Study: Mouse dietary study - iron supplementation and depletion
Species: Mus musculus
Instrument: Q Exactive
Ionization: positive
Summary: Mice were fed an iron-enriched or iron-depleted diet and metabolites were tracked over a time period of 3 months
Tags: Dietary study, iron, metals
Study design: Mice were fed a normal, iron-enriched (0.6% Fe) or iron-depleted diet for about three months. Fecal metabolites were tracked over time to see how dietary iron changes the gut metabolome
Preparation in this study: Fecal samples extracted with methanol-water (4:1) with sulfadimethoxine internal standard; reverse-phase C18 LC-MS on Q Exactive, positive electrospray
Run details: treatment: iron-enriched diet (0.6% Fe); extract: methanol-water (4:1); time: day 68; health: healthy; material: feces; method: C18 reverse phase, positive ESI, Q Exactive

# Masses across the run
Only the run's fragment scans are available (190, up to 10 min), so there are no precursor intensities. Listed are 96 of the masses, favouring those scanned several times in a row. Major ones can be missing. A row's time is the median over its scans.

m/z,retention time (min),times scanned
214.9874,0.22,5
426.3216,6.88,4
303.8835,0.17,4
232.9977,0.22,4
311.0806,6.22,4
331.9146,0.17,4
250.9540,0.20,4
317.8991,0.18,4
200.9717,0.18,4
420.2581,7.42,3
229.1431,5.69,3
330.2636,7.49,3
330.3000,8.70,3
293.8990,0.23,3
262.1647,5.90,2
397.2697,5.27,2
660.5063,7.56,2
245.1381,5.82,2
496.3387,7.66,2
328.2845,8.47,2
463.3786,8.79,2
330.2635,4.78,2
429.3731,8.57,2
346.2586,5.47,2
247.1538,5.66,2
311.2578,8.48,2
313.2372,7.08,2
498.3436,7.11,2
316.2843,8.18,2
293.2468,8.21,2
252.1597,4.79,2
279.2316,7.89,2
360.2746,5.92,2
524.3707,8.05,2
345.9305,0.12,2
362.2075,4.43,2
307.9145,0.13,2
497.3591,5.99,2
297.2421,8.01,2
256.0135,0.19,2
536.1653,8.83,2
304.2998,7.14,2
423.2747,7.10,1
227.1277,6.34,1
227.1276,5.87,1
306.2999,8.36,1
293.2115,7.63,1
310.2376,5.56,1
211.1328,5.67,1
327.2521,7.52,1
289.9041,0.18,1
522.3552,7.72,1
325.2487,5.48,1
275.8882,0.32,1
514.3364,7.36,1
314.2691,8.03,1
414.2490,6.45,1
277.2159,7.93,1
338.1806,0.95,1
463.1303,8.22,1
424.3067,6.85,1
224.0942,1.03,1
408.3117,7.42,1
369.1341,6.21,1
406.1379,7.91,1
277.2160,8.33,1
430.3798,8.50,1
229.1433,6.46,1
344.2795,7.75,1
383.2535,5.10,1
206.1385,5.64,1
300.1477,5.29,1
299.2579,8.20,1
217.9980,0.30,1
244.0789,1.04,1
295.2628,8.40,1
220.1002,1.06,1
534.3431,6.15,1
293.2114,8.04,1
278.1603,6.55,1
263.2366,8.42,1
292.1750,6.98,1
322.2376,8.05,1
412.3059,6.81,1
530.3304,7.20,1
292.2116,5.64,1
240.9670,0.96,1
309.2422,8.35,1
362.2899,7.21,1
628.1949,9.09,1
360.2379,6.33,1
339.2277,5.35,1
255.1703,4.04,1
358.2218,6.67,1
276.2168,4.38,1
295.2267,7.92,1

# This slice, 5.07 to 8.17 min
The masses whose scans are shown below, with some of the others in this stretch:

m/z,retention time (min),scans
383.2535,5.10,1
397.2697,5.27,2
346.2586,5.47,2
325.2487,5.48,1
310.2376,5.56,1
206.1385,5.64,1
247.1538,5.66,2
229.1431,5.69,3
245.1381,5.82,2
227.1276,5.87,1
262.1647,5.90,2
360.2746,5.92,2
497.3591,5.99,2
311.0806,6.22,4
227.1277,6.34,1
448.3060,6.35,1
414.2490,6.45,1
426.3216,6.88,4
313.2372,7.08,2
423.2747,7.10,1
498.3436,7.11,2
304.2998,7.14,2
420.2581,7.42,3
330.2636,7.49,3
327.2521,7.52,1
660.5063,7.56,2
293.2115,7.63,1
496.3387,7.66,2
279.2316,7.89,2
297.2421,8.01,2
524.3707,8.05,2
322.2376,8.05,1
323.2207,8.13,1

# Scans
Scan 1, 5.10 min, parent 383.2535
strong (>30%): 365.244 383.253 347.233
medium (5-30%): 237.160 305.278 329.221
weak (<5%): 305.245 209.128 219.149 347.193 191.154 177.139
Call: Ion C20H35N2O5+, likely [M+H]+ of C20H34N2O5; structure open. Estimated probability 0.90.
Ranked candidates for C20H34N2O5 [M+H]+:
  CCCCCC(O)c1c(C=CC(O)C(O)CCCC(=O)OC)nc(C)n1C 0.18
  CC1(C(O)CCN2C(=O)NC(=O)C2CCCCCCC(=O)O)CCCCC1 0.06
  CC1(CCCCCCC(=O)O)C(=O)NC(=O)N1CCC(O)C1CCCCC1 0.06
  CC1CCC(C(O)CCn2c(CCCCCCC(=O)O)c(O)[nH]c2=O)CC1 0.04
  none of these 0.66
Peaks:
  383.253 = C20H35N2O5+ (precursor)
  365.244 = C20H33N2O4+ (loss of H2O)
  347.233 = C20H31N2O3+ (loss of 2 H2O)
  237.160 = C13H21N2O2+

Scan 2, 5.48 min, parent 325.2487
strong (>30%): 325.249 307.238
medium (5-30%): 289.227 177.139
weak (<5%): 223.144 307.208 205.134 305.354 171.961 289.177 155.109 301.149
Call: Ion C18H33N2O3+, likely [M+H]+ of C18H32N2O3; structure open. Estimated probability 0.91.
Peaks:
  325.249 = C18H33N2O3+ (precursor)
  307.238 = C18H31N2O2+ (loss of H2O)
  289.227 = C18H29N2O+ (loss of 2 H2O)
  223.144 = C12H19N2O2+
  177.139 = C11H17N2+

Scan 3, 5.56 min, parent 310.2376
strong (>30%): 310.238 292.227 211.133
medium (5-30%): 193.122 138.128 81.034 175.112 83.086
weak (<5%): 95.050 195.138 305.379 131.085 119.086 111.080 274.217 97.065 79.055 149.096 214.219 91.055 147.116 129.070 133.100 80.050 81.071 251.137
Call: Composition C18H32NO3+; not identified further. Estimated probability 0.98.
Peaks:
  310.238 = C18H32NO3+ (precursor)
  292.227 = C18H30NO2+ (loss of H2O)
  274.217 = C18H28NO+ (loss of 2 H2O)
  211.133 = C12H19O3+ (loss of C6H13N)
  195.138 = C12H19O2+
  193.122 = C12H17O2+
  149.096 = C10H13O+
  138.128 = C9H16N+
  131.085 = C10H11+
  119.086 = C9H11+
  111.080 = C7H11O+
  97.065 = C6H9O+
  95.050 = C6H7O+
  83.086 = C6H11+
  81.034 = C5H5O+
  79.055 = C6H7+

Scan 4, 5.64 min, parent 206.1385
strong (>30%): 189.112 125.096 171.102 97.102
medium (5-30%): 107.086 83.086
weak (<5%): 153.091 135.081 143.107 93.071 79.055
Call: Ion C9H20NO4+, likely [M+NH4]+ of C9H16O4; structure open. Estimated probability 0.97.
Ranked candidates for C9H16O4 [M+NH4]+:
  Azelaic acid, O=C(O)CCCCCCCC(=O)O 0.28
  none of these 0.72
Peaks:
  189.112 = C9H17O4+ (loss of NH3)
  171.102 = C9H15O3+ (loss of H2O + NH3)
  153.091 = C9H13O2+ (loss of 2 H2O + NH3)
  135.081 = C9H11O+
  125.096 = C8H13O+
  107.086 = C8H11+
  97.102 = C7H13+
  83.086 = C6H11+

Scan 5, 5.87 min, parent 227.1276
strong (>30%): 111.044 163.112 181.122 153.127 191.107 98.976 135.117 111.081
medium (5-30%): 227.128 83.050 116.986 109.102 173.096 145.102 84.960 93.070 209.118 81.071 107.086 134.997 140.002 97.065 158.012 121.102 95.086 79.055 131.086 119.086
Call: Composition C12H19O4+; not identified further. May be an in-source fragment. Estimated probability 1.00.
Peaks:
  227.128 = C12H19O4+ (precursor)
  209.118 = C12H17O3+ (loss of H2O)
  191.107 = C12H15O2+ (loss of 2 H2O)
  181.122 = C11H17O2+ (loss of CH2O2)
  173.096 = C12H13O+ (loss of 3 H2O)
  163.112 = C11H15O+ (loss of CH2O2 + H2O)
  153.127 = C10H17O+ (loss of C2H2O3)
  145.102 = C11H13+
  135.117 = C10H15+ (loss of C2H4O4)
  131.086 = C10H11+
  121.102 = C9H13+
  119.086 = C9H11+
  111.081 = C7H11O+
  111.044 = C6H7O2+
  109.102 = C8H13+
  107.086 = C8H11+
  97.065 = C6H9O+
  95.086 = C7H11+
  93.070 = C7H9+
  83.050 = C5H7O+
  81.071 = C6H9+
  79.055 = C6H7+

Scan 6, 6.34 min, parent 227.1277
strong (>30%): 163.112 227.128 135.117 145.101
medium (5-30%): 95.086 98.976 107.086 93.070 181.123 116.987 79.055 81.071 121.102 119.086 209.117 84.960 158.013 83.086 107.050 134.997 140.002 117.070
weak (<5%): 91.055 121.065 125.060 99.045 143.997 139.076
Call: Ion C12H19O4+, likely [M+H]+ of C12H18O4; structure open. Estimated probability 0.89.
Peaks:
  227.128 = C12H19O4+ (precursor)
  209.117 = C12H17O3+ (loss of H2O)
  181.123 = C11H17O2+ (loss of CH2O2)
  163.112 = C11H15O+ (loss of CH2O2 + H2O)
  145.101 = C11H13+
  135.117 = C10H15+ (loss of C2H4O4)
  125.060 = C7H9O2+
  121.102 = C9H13+
  121.065 = C8H9O+
  119.086 = C9H11+
  117.070 = C9H9+
  107.086 = C8H11+
  107.050 = C7H7O+
  99.045 = C5H7O2+
  95.086 = C7H11+
  93.070 = C7H9+
  91.055 = C7H7+
  83.086 = C6H11+
  81.071 = C6H9+
  79.055 = C6H7+

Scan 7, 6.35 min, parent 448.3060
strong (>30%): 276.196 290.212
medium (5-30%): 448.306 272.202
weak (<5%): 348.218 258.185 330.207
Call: Composition C26H42NO5+; not identified further. Estimated probability 0.99.
Peaks:
  448.306 = C26H42NO5+ (precursor)
  348.218 = C20H30NO4+
  290.212 = C18H28NO2+
  276.196 = C17H26NO2+
  272.202 = C18H26NO+

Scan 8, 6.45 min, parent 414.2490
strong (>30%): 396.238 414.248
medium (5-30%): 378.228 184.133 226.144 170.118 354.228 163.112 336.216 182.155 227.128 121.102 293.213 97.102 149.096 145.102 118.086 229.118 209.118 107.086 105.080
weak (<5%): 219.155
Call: C21H36NO7+ fits the precursor's mass; [M+H]+ of C21H35NO7. Structure not assigned.
Peaks:
  414.248 = C21H36NO7+ (precursor)
  396.238 = C21H34NO6+ (loss of H2O)
  378.228 = C21H32NO5+ (loss of 2 H2O)
  354.228 = C19H32NO5+ (loss of C2H4O2)
  293.213 = C18H29O3+
  227.128 = C12H19O4+
  226.144 = C12H20NO3+
  209.118 = C12H17O3+
  184.133 = C10H18NO2+
  182.155 = C11H20NO+
  170.118 = C9H16NO2+
  163.112 = C11H15O+
  149.096 = C10H13O+
  145.102 = C11H13+
  121.102 = C9H13+
  118.086 = C5H12NO2+
  107.086 = C8H11+
  97.102 = C7H13+

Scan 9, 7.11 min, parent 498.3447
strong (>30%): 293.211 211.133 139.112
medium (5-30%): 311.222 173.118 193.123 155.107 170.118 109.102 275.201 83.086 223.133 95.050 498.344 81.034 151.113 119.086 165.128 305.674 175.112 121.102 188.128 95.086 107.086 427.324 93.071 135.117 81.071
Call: Composition C27H48NO7+; not identified further. Estimated probability 0.91.
Peaks:
  498.344 = C27H48NO7+ (precursor)
  311.222 = C18H31O4+
  293.211 = C18H29O3+
  275.201 = C18H27O2+
  223.133 = C13H19O3+
  211.133 = C12H19O3+
  193.123 = C12H17O2+
  188.128 = C9H18NO3+
  175.112 = C12H15O+
  173.118 = C9H17O3+
  170.118 = C9H16NO2+
  165.128 = C11H17O+
  155.107 = C9H15O2+
  151.113 = C10H15O+
  139.112 = C9H15O+
  135.117 = C10H15+
  121.102 = C9H13+
  119.086 = C9H11+
  109.102 = C8H13+
  107.086 = C8H11+
  95.086 = C7H11+
  95.050 = C6H7O+
  93.071 = C7H9+
  83.086 = C6H11+
  81.071 = C6H9+
  81.034 = C5H5O+

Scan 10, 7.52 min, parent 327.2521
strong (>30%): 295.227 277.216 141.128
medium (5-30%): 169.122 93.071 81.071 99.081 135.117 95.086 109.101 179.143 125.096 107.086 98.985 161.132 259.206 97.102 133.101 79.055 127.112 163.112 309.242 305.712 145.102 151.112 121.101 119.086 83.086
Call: Ion C19H35O4+, likely [M+H]+ of C19H34O4; structure open. Estimated probability 0.93.
Ranked candidates for C19H34O4 [M+H]+:
  methyl 9,12-dioxooctadecanoate, CCCCCCC(=O)CCC(=O)CCCCCCCC(=O)OC 0.22
  methyl 8,11-dioxooctadecanoate, CCCCCCCC(=O)CCC(=O)CCCCCCC(=O)OC 0.03
  none of these 0.75
Peaks:
  295.227 = C18H31O3+ (loss of CH4O)
  277.216 = C18H29O2+
  259.206 = C18H27O+
  179.143 = C12H19O+
  169.122 = C10H17O2+
  163.112 = C11H15O+
  161.132 = C12H17+
  151.112 = C10H15O+
  145.102 = C11H13+
  141.128 = C9H17O+
  135.117 = C10H15+
  133.101 = C10H13+
  127.112 = C8H15O+
  125.096 = C8H13O+
  121.101 = C9H13+
  119.086 = C9H11+
  109.101 = C8H13+
  107.086 = C8H11+
  99.081 = C6H11O+
  97.102 = C7H13+
  95.086 = C7H11+
  93.071 = C7H9+
  83.086 = C6H11+
  81.071 = C6H9+
  79.055 = C6H7+

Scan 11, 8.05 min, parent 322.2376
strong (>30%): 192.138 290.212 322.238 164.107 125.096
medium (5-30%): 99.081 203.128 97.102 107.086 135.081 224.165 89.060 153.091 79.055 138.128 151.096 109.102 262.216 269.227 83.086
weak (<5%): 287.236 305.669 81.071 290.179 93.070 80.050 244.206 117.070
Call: Ion C19H32NO3+, likely [M+H]+ of C19H31NO3; structure open. Estimated probability 0.98.
Peaks:
  322.238 = C19H32NO3+ (precursor)
  290.212 = C18H28NO2+ (loss of CH4O)
  262.216 = C17H28NO+ (loss of C2H4O2)
  224.165 = C13H22NO2+ (loss of C6H10O)
  192.138 = C12H18NO+
  164.107 = C10H14NO+
  153.091 = C9H13O2+
  138.128 = C9H16N+
  135.081 = C9H11O+
  125.096 = C8H13O+
  109.102 = C8H13+
  107.086 = C8H11+
  99.081 = C6H11O+
  97.102 = C7H13+
  83.086 = C6H11+
  79.055 = C6H7+

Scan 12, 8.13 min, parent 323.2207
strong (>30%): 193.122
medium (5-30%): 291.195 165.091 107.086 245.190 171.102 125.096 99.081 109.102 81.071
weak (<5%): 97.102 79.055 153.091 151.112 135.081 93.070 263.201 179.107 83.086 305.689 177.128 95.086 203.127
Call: Ion C19H31O4+, likely [M+H]+ of C19H30O4; structure open. Estimated probability 0.95.
Peaks:
  245.190 = C17H25O+ (loss of C2H6O3)
  193.122 = C12H17O2+
  171.102 = C9H15O3+
  165.091 = C10H13O2+
  125.096 = C8H13O+
  109.102 = C8H13+
  107.086 = C8H11+
  99.081 = C6H11O+
  81.071 = C6H9+

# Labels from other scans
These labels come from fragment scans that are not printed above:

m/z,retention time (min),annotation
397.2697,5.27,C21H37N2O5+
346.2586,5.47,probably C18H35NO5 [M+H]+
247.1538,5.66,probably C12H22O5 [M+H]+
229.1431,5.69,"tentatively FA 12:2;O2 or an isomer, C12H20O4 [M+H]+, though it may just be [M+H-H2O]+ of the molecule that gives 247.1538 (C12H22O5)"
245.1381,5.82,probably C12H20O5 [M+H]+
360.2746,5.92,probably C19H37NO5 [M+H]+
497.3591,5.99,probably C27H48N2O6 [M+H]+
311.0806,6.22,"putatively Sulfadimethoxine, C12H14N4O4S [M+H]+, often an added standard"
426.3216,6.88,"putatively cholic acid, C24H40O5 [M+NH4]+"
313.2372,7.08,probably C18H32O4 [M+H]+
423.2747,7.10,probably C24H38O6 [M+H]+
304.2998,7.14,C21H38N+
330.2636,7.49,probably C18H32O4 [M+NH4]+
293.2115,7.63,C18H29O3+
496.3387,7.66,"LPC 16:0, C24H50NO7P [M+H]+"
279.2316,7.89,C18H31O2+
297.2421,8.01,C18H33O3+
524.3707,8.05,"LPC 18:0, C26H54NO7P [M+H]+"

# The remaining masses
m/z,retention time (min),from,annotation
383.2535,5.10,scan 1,probably C20H34N2O5 [M+H]+
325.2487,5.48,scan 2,probably C18H32N2O3 [M+H]+
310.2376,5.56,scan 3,C18H32NO3+
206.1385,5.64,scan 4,probably C9H16O4 [M+NH4]+
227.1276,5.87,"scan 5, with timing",probably [M+H-H2O]+ of the molecule that gives 245.1381 (C12H20O5)
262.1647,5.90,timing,probably [M+NH4]+ of the molecule that gives 245.1381 (C12H20O5)
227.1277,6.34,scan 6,probably C12H18O4 [M+H]+
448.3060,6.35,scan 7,C26H42NO5+
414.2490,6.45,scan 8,probably C21H35NO7 [M+H]+
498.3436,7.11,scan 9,C27H48NO7+
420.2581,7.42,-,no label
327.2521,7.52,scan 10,probably C19H34O4 [M+H]+
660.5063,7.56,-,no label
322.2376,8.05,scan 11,probably C19H31NO3 [M+H]+
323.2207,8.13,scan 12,probably C19H30O4 [M+H]+

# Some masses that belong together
- At 5.82 min, 3 masses probably come from one molecule, C12H20O5: 245.1381 [M+H]+, 262.1647 [M+NH4]+ and 227.1276 [M+H-H2O]+.